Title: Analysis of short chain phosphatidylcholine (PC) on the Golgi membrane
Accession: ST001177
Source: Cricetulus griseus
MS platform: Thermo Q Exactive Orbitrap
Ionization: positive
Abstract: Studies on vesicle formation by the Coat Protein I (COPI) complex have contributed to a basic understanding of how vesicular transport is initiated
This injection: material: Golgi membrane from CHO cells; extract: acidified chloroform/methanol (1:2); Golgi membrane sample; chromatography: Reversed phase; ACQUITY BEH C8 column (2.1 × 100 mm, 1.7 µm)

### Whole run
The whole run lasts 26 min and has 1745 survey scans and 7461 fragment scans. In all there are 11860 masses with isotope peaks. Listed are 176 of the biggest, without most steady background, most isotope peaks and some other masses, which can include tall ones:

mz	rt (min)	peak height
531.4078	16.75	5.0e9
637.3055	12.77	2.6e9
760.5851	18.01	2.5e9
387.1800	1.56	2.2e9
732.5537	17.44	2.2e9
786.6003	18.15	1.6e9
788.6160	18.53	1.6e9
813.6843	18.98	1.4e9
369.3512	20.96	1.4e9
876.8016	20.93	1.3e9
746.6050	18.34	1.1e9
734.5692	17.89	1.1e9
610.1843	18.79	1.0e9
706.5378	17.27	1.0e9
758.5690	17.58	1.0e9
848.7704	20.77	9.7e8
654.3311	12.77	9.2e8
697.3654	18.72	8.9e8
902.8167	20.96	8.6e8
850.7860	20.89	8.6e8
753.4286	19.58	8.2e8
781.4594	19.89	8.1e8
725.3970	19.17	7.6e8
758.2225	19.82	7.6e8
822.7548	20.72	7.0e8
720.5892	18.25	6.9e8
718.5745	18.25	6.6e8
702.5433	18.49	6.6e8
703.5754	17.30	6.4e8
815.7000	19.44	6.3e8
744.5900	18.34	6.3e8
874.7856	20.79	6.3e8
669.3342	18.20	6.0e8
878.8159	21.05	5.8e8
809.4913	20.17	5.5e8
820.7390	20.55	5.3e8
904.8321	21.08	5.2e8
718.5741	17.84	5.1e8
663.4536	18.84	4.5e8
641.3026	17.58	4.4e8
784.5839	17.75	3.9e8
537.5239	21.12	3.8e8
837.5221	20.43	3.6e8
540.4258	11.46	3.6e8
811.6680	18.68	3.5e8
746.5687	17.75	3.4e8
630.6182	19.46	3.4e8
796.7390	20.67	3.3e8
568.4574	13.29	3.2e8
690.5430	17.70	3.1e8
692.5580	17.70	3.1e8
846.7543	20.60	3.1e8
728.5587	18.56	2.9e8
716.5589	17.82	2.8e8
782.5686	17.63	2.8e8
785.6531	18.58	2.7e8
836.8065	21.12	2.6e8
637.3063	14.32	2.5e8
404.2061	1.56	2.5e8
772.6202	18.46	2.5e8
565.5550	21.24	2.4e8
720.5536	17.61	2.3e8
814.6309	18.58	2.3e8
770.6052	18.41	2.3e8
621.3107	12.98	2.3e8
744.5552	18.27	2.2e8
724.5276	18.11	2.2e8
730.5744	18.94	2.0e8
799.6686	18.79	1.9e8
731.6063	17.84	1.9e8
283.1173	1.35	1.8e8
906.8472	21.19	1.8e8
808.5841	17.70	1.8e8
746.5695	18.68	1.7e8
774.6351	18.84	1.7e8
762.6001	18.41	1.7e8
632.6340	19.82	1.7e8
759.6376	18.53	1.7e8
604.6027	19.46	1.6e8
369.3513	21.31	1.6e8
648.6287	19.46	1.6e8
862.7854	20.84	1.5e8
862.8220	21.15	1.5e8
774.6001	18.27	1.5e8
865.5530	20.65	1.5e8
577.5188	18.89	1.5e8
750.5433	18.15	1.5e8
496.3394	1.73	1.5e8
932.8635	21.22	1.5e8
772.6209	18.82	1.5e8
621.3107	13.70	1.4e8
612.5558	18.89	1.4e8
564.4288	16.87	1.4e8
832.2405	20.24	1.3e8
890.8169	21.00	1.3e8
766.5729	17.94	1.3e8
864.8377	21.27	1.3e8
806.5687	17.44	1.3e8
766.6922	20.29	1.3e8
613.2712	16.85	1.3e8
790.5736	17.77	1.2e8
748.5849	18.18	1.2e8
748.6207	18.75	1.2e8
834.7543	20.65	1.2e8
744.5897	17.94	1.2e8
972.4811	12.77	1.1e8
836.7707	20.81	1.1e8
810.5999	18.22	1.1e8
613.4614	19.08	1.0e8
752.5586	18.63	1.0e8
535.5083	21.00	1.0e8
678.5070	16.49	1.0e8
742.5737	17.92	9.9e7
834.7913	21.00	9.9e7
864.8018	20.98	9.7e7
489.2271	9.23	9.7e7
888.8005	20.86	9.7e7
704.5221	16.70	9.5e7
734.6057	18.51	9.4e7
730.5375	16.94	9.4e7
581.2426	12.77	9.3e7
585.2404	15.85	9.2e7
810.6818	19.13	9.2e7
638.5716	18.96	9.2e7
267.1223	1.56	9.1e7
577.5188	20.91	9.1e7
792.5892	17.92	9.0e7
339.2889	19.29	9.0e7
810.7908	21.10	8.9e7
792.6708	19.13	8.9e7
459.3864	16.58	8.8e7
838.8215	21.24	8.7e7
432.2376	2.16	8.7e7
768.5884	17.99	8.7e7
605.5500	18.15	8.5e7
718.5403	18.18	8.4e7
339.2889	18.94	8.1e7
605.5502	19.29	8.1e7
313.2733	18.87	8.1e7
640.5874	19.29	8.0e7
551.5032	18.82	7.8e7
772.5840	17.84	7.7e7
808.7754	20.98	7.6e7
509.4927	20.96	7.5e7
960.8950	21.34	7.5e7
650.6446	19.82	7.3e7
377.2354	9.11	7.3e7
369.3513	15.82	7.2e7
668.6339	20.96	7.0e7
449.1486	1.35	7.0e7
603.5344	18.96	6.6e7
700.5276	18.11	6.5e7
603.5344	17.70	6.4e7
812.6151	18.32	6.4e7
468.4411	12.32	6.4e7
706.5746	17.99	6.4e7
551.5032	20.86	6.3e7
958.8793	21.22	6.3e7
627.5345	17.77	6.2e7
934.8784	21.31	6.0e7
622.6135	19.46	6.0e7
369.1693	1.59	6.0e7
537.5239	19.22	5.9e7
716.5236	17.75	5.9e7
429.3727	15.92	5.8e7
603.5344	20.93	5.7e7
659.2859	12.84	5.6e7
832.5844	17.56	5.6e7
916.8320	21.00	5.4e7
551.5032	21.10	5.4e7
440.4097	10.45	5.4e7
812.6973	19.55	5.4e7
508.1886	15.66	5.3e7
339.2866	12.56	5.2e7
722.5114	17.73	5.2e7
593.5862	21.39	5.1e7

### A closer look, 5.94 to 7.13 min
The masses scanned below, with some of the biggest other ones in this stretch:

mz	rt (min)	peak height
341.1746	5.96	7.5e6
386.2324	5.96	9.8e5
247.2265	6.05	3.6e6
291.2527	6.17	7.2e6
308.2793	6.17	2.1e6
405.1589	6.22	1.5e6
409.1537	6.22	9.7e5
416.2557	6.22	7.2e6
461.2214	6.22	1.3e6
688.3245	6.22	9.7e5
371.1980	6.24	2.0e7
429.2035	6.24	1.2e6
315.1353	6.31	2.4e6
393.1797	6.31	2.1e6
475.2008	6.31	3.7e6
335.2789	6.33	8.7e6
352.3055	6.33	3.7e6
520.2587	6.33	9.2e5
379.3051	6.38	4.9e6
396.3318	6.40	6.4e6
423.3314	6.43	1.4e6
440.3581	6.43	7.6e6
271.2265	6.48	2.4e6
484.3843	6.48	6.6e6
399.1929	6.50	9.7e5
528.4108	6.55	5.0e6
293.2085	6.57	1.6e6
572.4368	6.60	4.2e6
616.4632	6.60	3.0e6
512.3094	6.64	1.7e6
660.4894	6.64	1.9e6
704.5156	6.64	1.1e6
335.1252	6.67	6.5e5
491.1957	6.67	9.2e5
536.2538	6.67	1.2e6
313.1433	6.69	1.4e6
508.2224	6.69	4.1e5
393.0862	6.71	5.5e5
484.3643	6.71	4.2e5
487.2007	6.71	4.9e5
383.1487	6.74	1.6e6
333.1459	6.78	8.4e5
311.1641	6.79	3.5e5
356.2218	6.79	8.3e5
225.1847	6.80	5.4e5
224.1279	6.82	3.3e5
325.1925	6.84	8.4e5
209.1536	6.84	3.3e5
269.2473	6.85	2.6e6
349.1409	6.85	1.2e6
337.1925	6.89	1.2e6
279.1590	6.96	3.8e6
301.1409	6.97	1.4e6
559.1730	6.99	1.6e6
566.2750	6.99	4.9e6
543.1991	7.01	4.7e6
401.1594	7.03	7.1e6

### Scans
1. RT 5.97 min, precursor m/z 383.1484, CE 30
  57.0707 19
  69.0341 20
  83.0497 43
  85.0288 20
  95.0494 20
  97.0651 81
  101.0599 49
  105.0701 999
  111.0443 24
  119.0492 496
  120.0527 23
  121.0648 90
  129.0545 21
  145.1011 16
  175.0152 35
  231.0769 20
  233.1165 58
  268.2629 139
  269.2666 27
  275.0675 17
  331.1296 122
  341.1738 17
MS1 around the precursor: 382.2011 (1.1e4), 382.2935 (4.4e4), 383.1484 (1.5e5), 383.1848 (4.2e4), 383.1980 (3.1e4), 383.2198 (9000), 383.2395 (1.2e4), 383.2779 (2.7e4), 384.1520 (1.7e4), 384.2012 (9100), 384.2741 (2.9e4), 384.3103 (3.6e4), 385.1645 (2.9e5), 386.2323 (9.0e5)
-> Ion formula C22H23O6+; adduct and structure open. This ion alone may not settle the call.
Annotated peaks:
  83.0497: C5H7O+
  97.0651: C6H9O+
  101.0599: C5H9O2+
  105.0701: C8H9+
  119.0492: C8H7O+
  121.0648: C8H9O+

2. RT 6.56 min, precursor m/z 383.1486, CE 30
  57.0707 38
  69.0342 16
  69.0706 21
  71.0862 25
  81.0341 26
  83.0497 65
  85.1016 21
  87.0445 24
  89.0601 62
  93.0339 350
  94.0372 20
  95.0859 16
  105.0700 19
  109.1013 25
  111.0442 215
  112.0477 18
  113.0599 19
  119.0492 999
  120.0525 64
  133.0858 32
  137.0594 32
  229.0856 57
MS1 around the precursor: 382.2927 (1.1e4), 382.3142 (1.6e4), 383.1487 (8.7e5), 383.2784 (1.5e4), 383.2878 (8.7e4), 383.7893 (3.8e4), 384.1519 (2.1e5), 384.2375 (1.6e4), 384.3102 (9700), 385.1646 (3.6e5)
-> Ion formula C22H23O6+; adduct and structure open.
Annotated peaks:
  83.0497: C5H7O+
  93.0339: C6H5O+
  111.0442: C6H7O2+
  119.0492: C8H7O+
  229.0856: C14H13O3+

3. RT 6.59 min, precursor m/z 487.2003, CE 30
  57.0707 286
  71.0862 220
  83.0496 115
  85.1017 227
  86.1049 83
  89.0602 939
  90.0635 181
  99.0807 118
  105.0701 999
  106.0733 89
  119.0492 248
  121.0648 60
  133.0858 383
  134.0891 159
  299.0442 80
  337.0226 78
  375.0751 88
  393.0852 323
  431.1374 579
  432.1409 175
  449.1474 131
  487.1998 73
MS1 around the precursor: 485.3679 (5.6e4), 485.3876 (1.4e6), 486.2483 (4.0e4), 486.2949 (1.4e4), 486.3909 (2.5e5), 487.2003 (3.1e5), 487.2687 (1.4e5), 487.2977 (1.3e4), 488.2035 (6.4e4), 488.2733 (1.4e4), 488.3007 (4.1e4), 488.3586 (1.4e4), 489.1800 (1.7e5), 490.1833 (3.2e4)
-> Low-mass fragments fit 133.0858 C6H13O3+, 121.0648 C8H9O+, 105.0701 C8H9+, 99.0807 C6H11O+, 89.0602 C4H9O2+, 85.1017 C6H13+, 83.0496 C5H7O+, 71.0862 C5H11+.

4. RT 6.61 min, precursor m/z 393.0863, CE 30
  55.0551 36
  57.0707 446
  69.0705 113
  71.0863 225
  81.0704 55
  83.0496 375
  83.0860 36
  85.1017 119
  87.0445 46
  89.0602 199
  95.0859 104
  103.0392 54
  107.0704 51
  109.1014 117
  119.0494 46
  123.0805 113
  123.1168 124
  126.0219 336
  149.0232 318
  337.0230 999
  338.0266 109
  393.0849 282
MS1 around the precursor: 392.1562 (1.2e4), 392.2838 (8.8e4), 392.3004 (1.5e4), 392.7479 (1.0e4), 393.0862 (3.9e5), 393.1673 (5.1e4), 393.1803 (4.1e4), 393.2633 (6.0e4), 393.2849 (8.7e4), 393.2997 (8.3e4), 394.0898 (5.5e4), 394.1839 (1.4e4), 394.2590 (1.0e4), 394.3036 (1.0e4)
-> Low-mass fragments fit 123.0805 C8H11O+, 109.1014 C8H13+, 107.0704 C4H11O3+, 103.0392 C4H7O3+, 95.0859 C7H11+, 89.0602 C4H9O2+, 85.1017 C6H13+, 83.0496 C5H7O+, 81.0704 C6H9+, 71.0863 C5H11+, 69.0705 C5H9+.

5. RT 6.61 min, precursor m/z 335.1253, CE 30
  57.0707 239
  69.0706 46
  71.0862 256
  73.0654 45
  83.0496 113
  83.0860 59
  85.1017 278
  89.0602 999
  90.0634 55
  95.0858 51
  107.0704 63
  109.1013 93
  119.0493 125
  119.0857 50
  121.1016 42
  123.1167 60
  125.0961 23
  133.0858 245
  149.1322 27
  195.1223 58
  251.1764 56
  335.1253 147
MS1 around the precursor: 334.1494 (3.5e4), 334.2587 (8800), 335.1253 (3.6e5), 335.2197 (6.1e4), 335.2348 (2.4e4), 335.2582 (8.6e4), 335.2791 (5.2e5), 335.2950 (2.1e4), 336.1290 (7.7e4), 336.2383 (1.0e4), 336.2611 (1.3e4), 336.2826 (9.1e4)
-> [M+Na]+ of C19H20O4; probably Benzyl butyl phthalate, CCCCOC(=O)c1ccccc1C(=O)OCc1ccccc1 or a near isomer. This ion alone may not settle the call. The spectrum may be mixed.
Annotated peaks:
  57.0707: C4H9+
  69.0706: C5H9+
  71.0862: C5H11+
  73.0654: C4H9O+
  83.0496: C5H7O+
  83.0860: C6H11+
  85.1017: C6H13+
  95.0858: C7H11+
  107.0704: C4H11O3+
  109.1013: C8H13+
  119.0493: C8H7O+
  119.0857: C9H11+
  121.1016: C9H13+
  335.1253: C19H20NaO4+ precursor

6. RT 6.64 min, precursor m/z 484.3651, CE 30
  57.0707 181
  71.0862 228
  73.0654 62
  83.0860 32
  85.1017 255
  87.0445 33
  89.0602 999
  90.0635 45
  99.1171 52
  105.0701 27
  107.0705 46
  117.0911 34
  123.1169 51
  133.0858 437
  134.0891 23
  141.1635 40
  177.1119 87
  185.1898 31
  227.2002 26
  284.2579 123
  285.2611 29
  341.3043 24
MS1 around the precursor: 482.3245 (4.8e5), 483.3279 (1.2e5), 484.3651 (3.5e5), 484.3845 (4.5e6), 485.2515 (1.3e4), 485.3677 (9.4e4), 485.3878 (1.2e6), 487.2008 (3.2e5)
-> Low-mass fragments fit 133.0858 C6H13O3+, 99.1171 C7H15+, 89.0602 C4H9O2+, 85.1017 C6H13+, 73.0654 C4H9O+, 71.0862 C5H11+. The spectrum may be mixed.

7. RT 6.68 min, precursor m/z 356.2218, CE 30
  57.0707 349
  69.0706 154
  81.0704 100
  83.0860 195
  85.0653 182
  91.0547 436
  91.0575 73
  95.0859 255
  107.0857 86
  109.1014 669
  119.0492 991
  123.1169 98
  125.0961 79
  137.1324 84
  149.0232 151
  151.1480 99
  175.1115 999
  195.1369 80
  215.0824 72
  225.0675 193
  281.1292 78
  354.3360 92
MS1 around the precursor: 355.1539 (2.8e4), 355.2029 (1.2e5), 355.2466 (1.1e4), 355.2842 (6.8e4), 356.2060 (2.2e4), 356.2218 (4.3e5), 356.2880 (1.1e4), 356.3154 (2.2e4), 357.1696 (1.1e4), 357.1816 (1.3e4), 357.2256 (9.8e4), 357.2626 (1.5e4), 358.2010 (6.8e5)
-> Ion C22H30NO3+, likely [M+NH4]+ of C22H26O3; structure open.
Annotated peaks:
  57.0707: C4H9+
  69.0706: C5H9+
  81.0704: C6H9+
  83.0860: C6H11+
  85.0653: C5H9O+
  91.0547: C7H7+
  95.0859: C7H11+
  107.0857: C8H11+
  109.1014: C8H13+
  119.0492: C8H7O+
  125.0961: C8H13O+
  137.1324: C10H17+
  149.0232: C8H5O3+
  151.1480: C11H19+
  175.1115: C12H15O+

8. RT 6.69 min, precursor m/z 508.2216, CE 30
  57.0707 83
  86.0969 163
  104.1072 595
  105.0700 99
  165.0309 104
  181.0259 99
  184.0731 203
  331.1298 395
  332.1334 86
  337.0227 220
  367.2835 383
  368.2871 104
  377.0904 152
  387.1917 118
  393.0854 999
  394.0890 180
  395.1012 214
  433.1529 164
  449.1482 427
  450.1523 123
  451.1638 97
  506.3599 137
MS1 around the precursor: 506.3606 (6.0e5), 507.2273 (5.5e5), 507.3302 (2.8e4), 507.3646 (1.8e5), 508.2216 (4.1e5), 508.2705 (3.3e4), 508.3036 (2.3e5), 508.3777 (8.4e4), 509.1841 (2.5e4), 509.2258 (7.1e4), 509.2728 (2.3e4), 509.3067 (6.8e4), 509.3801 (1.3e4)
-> Losses from the precursor: C3H9N to 449.1482. Low-mass fragments fit 105.0700 C8H9+, 104.1072 C5H14NO+, 86.0969 C5H12N+.

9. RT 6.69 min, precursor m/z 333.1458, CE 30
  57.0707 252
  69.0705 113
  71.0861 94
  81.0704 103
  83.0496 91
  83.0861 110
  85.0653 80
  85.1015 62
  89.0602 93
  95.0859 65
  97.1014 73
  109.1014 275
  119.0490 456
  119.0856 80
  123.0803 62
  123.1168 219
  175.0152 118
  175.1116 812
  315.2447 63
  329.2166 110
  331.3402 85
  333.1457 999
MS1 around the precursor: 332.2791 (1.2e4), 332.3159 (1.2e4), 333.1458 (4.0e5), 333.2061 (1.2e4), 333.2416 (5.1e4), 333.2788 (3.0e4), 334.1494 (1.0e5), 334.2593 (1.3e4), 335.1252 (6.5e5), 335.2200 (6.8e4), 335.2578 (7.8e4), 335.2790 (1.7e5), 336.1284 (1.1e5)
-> Ion C20H22NaO3+, likely [M+Na]+ of C20H22O3; structure open. This ion alone may not settle the call.
Annotated peaks:
  57.0707: C4H9+
  69.0705: C5H9+
  71.0861: C5H11+
  81.0704: C6H9+
  83.0496: C5H7O+
  83.0861: C6H11+
  85.0653: C5H9O+
  85.1015: C6H13+
  95.0859: C7H11+
  97.1014: C7H13+
  109.1014: C8H13+
  119.0490: C8H7O+
  119.0856: C9H11+
  123.0803: C8H11O+
  175.1116: C12H15O+
  333.1457: C20H22NaO3+ precursor

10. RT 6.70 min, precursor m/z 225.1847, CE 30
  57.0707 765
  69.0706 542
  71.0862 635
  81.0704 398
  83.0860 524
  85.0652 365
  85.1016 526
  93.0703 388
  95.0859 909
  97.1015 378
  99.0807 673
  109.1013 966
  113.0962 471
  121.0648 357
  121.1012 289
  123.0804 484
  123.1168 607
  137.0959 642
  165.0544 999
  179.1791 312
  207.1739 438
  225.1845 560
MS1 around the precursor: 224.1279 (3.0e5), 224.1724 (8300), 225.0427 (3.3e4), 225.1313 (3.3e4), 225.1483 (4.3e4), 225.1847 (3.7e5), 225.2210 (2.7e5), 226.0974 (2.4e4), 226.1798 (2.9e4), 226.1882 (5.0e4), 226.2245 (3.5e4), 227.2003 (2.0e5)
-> Ion formula C14H25O2+; adduct and structure open. The spectrum may be mixed.
Annotated peaks:
  57.0707: C4H9+
  69.0706: C5H9+
  71.0862: C5H11+
  81.0704: C6H9+
  83.0860: C6H11+
  85.0652: C5H9O+
  85.1016: C6H13+
  93.0703: C7H9+
  95.0859: C7H11+
  97.1015: C7H13+
  99.0807: C6H11O+
  109.1013: C8H13+
  113.0962: C7H13O+
  121.0648: C8H9O+
  121.1012: C9H13+
  123.0804: C8H11O+
  137.0959: C9H13O+ (loss of C5H12O)
  179.1791: C13H23+ (loss of CH2O2)
  207.1739: C14H23O+ (loss of H2O)
  225.1845: C14H25O2+ precursor

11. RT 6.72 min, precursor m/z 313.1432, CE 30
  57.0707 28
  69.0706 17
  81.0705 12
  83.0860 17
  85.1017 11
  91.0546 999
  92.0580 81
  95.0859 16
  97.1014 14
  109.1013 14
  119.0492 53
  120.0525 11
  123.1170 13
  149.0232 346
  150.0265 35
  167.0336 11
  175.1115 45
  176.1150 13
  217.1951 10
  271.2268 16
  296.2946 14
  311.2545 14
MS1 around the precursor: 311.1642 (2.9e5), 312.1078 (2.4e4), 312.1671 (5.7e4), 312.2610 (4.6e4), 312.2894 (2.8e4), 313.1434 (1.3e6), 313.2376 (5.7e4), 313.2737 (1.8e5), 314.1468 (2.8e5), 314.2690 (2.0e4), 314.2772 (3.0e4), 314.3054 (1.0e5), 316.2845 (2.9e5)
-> Appears at about the same time as scan 5, and the two masses fit one molecule, C19H20O4, as [M+Na]+ there and [M+H]+ here. That would make the ion C19H21O4+.
Annotated peaks:
  91.0546: C7H7+
  119.0492: C8H7O+
  149.0232: C8H5O3+
  175.1115: C12H15O+

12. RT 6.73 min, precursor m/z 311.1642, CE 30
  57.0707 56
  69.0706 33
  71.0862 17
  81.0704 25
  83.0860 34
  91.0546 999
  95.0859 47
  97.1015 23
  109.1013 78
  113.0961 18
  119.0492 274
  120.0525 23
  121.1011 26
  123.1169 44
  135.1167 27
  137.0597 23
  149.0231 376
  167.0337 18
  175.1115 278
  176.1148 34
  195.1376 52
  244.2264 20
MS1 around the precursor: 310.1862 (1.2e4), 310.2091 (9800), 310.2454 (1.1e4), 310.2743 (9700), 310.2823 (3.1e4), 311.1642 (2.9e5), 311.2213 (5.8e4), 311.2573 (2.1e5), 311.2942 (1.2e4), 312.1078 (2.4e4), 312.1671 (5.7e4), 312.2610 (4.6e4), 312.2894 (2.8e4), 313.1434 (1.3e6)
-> Appears at about the same time as scan 9, and the two masses fit one molecule, C20H22O3, as [M+Na]+ there and [M+H]+ here. So this ion is probably C20H23O3+.
Annotated peaks:
  57.0707: C4H9+
  91.0546: C7H7+
  95.0859: C7H11+
  109.1013: C8H13+
  119.0492: C8H7O+
  149.0231: C8H5O3+
  175.1115: C12H15O+
  195.1376: C12H19O2+

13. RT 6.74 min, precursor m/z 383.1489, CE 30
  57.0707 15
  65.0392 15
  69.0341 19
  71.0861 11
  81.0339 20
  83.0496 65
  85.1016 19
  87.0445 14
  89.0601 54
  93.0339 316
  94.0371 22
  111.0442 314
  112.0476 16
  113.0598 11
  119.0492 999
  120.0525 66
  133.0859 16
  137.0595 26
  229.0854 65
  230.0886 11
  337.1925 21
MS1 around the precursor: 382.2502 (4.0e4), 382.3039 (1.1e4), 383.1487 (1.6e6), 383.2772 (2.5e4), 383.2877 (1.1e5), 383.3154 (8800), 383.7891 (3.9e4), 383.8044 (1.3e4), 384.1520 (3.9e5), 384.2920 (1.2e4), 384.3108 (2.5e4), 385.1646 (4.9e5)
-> Ion formula C22H23O6+; adduct and structure open.
Annotated peaks:
  83.0496: C5H7O+
  93.0339: C6H5O+
  111.0442: C6H7O2+
  119.0492: C8H7O+
  229.0854: C14H13O3+

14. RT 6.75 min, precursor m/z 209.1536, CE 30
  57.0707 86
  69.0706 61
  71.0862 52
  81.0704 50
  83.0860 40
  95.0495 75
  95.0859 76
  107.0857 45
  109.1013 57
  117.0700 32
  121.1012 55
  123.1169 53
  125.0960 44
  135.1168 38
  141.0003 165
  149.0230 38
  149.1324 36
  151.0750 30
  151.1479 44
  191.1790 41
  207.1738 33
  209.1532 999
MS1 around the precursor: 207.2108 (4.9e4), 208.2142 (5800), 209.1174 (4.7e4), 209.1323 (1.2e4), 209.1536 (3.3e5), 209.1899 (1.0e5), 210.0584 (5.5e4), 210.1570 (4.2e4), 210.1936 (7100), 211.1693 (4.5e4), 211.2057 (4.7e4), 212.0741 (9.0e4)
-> Ion C13H21O2+, likely [M+H]+ of C13H20O2; structure open.
Annotated peaks:
  57.0707: C4H9+
  69.0706: C5H9+
  71.0862: C5H11+
  81.0704: C6H9+
  83.0860: C6H11+
  95.0495: C6H7O+
  95.0859: C7H11+
  107.0857: C8H11+
  109.1013: C8H13+
  121.1012: C9H13+ (loss of C4H8O2)
  125.0960: C8H13O+ (loss of C5H8O)
  135.1168: C10H15+ (loss of C3H6O2)
  149.1324: C11H17+ (loss of C2H4O2)
  151.0750: C9H11O2+ (loss of C4H10)
  151.1479: C11H19+ (loss of C2H2O2)
  209.1532: C13H21O2+ precursor

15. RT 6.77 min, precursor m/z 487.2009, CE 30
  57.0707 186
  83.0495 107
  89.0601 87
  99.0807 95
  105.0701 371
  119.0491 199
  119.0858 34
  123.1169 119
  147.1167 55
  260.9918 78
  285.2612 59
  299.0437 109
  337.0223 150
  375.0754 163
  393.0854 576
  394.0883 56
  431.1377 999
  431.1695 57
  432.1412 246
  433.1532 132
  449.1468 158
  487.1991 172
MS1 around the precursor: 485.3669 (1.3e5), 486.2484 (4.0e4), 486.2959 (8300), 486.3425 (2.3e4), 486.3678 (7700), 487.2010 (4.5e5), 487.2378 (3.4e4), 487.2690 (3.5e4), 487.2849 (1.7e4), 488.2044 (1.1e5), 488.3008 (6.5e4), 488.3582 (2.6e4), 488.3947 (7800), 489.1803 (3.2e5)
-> Low-mass fragments fit 147.1167 C11H15+, 105.0701 C8H9+, 99.0807 C6H11O+, 89.0601 C4H9O2+, 83.0495 C5H7O+.

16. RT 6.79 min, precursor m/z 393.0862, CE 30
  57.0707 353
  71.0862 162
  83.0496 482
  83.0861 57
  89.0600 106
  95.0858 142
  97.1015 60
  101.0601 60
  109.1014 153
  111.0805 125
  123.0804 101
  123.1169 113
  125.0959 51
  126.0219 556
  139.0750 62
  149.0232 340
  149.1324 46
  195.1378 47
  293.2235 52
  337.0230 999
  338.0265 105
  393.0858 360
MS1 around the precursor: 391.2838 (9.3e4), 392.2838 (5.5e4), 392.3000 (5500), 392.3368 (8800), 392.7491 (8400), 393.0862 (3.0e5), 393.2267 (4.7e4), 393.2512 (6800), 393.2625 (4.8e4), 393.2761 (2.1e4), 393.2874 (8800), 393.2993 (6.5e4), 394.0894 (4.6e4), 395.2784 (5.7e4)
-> Low-mass fragments fit 123.0804 C8H11O+, 111.0805 C7H11O+, 109.1014 C8H13+, 101.0601 C5H9O2+, 97.1015 C7H13+, 95.0858 C7H11+, 89.0600 C4H9O2+, 83.0861 C6H11+, 83.0496 C5H7O+, 71.0862 C5H11+.

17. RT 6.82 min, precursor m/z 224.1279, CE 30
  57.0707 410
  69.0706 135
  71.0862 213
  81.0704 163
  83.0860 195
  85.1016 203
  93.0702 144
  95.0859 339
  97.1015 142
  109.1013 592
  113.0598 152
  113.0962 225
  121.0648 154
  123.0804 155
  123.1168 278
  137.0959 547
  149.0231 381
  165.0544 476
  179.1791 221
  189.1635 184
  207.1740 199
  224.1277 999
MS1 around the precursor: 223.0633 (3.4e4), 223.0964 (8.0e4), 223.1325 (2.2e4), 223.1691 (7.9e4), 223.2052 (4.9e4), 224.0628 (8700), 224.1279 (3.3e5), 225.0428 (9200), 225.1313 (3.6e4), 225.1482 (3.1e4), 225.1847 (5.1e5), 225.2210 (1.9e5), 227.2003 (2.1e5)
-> Ion formula C12H18NO3+; adduct and structure open.
Annotated peaks:
  57.0707: C4H9+
  69.0706: C5H9+
  71.0862: C5H11+
  81.0704: C6H9+
  83.0860: C6H11+
  85.1016: C6H13+
  93.0702: C7H9+
  95.0859: C7H11+
  97.1015: C7H13+
  109.1013: C8H13+
  113.0598: C6H9O2+
  113.0962: C7H13O+
  121.0648: C8H9O+
  123.0804: C8H11O+
  137.0959: C9H13O+ (loss of C3H5NO2)
  165.0544: C9H9O3+ (loss of C3H9N)
  224.1277: C12H18NO3+ precursor

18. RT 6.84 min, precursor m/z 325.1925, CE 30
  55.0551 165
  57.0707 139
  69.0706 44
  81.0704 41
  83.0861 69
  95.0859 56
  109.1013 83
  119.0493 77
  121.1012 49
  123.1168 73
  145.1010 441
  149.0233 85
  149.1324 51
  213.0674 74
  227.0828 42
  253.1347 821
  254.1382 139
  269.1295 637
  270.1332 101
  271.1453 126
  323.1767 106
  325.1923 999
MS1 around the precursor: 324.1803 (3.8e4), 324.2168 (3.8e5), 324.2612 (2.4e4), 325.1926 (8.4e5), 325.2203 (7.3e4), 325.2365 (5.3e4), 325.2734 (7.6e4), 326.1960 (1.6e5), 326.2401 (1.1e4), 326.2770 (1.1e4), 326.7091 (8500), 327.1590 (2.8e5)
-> Losses from the precursor: C4H8 to 269.1295. Low-mass fragments fit 149.1324 C11H17+, 145.1010 C11H13+, 121.1012 C9H13+, 109.1013 C8H13+, 95.0859 C7H11+, 83.0861 C6H11+, 81.0704 C6H9+, 69.0706 C5H9+.

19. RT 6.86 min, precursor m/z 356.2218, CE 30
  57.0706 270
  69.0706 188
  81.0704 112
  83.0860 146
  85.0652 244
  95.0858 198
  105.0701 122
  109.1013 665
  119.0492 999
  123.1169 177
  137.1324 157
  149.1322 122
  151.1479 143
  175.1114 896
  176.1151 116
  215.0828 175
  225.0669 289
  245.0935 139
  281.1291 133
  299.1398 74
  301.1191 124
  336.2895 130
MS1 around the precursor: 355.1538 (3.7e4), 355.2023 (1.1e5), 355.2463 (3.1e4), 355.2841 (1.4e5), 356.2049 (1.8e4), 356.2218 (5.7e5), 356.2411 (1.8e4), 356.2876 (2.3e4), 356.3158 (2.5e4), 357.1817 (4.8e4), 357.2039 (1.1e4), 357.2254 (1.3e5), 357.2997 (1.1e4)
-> Ion C22H30NO3+, likely [M+NH4]+ of C22H26O3; structure open.
Annotated peaks:
  57.0706: C4H9+
  69.0706: C5H9+
  81.0704: C6H9+
  83.0860: C6H11+
  85.0652: C5H9O+
  95.0858: C7H11+
  105.0701: C8H9+
  109.1013: C8H13+
  119.0492: C8H7O+
  137.1324: C10H17+
  149.1322: C11H17+
  151.1479: C11H19+
  175.1114: C12H15O+

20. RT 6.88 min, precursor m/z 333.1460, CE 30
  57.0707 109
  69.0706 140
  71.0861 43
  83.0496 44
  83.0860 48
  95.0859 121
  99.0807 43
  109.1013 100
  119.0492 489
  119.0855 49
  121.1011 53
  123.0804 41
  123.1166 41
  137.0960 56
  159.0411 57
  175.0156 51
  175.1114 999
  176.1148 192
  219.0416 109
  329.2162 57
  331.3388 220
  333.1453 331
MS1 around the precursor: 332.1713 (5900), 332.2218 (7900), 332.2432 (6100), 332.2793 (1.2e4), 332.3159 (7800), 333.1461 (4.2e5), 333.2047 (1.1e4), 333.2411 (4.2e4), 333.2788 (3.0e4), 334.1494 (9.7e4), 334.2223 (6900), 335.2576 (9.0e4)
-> Low-mass fragments fit 137.0960 C9H13O+, 121.1011 C9H13+, 109.1013 C8H13+, 95.0859 C7H11+, 69.0706 C5H9+. Candidate ion formulas, none certain: C20H22NaO3+, score 0.11.

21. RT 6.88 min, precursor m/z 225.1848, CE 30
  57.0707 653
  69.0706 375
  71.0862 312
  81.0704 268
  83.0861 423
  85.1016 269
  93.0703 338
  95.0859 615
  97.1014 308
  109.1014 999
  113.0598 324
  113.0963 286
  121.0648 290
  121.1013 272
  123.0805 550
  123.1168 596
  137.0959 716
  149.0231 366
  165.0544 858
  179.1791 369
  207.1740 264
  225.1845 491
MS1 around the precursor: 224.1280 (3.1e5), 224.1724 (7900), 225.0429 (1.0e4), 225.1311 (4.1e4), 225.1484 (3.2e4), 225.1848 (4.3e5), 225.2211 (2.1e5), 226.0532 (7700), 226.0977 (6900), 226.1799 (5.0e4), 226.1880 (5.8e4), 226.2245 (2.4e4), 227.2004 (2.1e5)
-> Ion formula C14H25O2+; adduct and structure open.
Annotated peaks:
  57.0707: C4H9+
  69.0706: C5H9+
  71.0862: C5H11+
  81.0704: C6H9+
  83.0861: C6H11+
  85.1016: C6H13+
  93.0703: C7H9+
  95.0859: C7H11+
  97.1014: C7H13+
  109.1014: C8H13+
  113.0598: C6H9O2+
  113.0963: C7H13O+
  121.0648: C8H9O+
  121.1013: C9H13+
  123.0805: C8H11O+
  137.0959: C9H13O+ (loss of C5H12O)
  179.1791: C13H23+ (loss of CH2O2)
  207.1740: C14H23O+ (loss of H2O)
  225.1845: C14H25O2+ precursor

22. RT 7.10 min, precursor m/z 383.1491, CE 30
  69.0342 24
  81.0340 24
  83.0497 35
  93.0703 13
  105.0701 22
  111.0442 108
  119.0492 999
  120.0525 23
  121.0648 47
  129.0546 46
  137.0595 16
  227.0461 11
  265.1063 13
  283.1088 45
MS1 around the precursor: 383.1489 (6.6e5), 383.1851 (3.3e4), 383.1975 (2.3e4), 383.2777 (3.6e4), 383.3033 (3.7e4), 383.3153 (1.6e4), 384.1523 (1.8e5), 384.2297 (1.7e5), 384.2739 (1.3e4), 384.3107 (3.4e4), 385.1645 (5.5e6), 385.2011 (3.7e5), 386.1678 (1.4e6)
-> Ion C22H23O6+, likely [M+H]+ of C22H22O6; structure open.
Annotated peaks:
  111.0442: C6H7O2+
  119.0492: C8H7O+
  121.0648: C8H9O+
  129.0546: C6H9O3+
Ranked candidates:
  Cc1ccc(C(=O)OC2COC3C(OC(=O)c4ccc(C)cc4)COC23)cc1 as [M+H]+: 24%
  Cc1ccc(C(=O)OC2OC3COC(c4ccc(C)cc4)OC3C(O)C2O)cc1 as [M+H-H2O]+: 4%
  Cc1ccccc1C(=O)OC1COC2C(OC(=O)c3ccccc3C)COC12 as [M+H]+: 4%
  Cc1ccc(C(=O)OC2COC3C2OC2OC(c4ccc(C)cc4)OC23)cc1 as [M+H]+ (in silico): 3%
  none of these: 65%

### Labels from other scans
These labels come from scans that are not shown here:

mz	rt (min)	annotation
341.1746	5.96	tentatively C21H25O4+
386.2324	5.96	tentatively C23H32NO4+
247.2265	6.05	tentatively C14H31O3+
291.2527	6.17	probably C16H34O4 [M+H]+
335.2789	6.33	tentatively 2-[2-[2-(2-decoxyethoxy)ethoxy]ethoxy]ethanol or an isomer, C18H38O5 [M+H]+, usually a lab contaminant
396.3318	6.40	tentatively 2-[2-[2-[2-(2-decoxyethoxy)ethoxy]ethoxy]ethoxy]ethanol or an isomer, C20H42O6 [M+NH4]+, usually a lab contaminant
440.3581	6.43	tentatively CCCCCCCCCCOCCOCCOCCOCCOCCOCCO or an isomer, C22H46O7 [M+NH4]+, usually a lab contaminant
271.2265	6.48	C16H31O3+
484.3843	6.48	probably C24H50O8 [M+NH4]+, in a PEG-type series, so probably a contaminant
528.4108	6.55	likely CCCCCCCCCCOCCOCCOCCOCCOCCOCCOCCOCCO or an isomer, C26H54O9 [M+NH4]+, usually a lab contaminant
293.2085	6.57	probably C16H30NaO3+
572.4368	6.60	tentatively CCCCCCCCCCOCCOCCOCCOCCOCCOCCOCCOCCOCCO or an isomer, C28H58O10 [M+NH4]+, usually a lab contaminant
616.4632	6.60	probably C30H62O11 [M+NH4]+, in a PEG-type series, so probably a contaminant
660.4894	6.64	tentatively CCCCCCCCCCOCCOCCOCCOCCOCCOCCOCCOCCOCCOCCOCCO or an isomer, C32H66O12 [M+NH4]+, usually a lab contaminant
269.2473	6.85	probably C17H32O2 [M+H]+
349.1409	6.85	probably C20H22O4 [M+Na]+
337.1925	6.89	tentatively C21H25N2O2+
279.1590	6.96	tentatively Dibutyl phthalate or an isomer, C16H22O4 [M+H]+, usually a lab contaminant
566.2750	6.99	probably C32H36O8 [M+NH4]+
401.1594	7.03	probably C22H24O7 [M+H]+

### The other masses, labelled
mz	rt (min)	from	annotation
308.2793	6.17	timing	probably [M+NH4]+ of the molecule that gives 291.2527 (C16H34O4)
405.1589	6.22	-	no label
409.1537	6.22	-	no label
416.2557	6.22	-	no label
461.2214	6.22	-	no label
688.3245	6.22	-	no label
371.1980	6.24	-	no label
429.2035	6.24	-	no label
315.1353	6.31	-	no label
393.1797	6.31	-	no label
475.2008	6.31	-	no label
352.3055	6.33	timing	probably [M+NH4]+ of the molecule that gives 335.2789 (C18H38O5), usually a lab contaminant
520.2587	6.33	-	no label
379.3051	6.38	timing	probably [M+H]+ of the molecule that gives 396.3318 (C20H42O6), usually a lab contaminant
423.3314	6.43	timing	probably [M+H]+ of the molecule that gives 440.3581 (tentatively CCCCCCCCCCOCCOCCOCCOCCOCCOCCO or an isomer), usually a lab contaminant
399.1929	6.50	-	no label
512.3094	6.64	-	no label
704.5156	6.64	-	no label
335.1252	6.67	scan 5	likely Benzyl butyl phthalate or an isomer, C19H20O4 [M+Na]+ (the spectrum may be mixed), usually a lab contaminant
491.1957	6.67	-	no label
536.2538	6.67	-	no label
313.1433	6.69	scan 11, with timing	probably [M+H]+ of the molecule that gives 335.1252 (likely Benzyl butyl phthalate or an isomer), usually a lab contaminant
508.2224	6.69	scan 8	no label
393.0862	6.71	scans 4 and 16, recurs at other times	no label (perhaps background, or a peak's tail)
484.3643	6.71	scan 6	no label
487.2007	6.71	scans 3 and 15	no label
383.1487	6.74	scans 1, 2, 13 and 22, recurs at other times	probably C22H22O6 [M+H]+ (perhaps background, or a peak's tail)
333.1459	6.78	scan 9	probably C20H22O3 [M+Na]+
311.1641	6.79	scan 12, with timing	probably [M+H]+ of the molecule that gives 333.1459 (C20H22O3)
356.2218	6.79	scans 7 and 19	probably C22H26O3 [M+NH4]+
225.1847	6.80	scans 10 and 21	C14H25O2+ (the spectrum may be mixed)
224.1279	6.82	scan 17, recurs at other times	C12H18NO3+ (perhaps background, or a peak's tail)
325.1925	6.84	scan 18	no label
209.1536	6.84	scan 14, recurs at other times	probably C13H20O2 [M+H]+ (perhaps background, or a peak's tail)
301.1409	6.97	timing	probably [M+Na]+ of the molecule that gives 279.1590 (tentatively Dibutyl phthalate or an isomer), usually a lab contaminant
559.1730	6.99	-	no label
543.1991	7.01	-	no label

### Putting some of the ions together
- At 6.17 min, 2 masses probably come from one molecule, C16H34O4: 291.2527 [M+H]+ and 308.2793 [M+NH4]+.
- At 6.33 min, 2 masses probably come from one molecule, tentatively 2-[2-[2-(2-decoxyethoxy)ethoxy]ethoxy]ethanol or an isomer (C18H38O5), usually a lab contaminant: 335.2789 [M+H]+ and 352.3055 [M+NH4]+.
- At 6.40 min, 2 masses probably come from one molecule, tentatively 2-[2-[2-[2-(2-decoxyethoxy)ethoxy]ethoxy]ethoxy]ethanol or an isomer (C20H42O6), usually a lab contaminant: 396.3318 [M+NH4]+ and 379.3051 [M+H]+.
- At 6.43 min, 2 masses probably come from one molecule, tentatively CCCCCCCCCCOCCOCCOCCOCCOCCOCCO or an isomer (C22H46O7), usually a lab contaminant: 440.3581 [M+NH4]+ and 423.3314 [M+H]+.
- At 6.67 min, 2 masses probably come from one molecule, likely Benzyl butyl phthalate or an isomer (C19H20O4), usually a lab contaminant: 335.1252 [M+Na]+ and 313.1433 [M+H]+.
- At 6.78 min, 2 masses probably come from one molecule, C20H22O3: 333.1459 [M+Na]+ and 311.1641 [M+H]+.
- At 6.96 min, 2 masses probably come from one molecule, tentatively Dibutyl phthalate or an isomer (C16H22O4), usually a lab contaminant: 279.1590 [M+H]+ and 301.1409 [M+Na]+.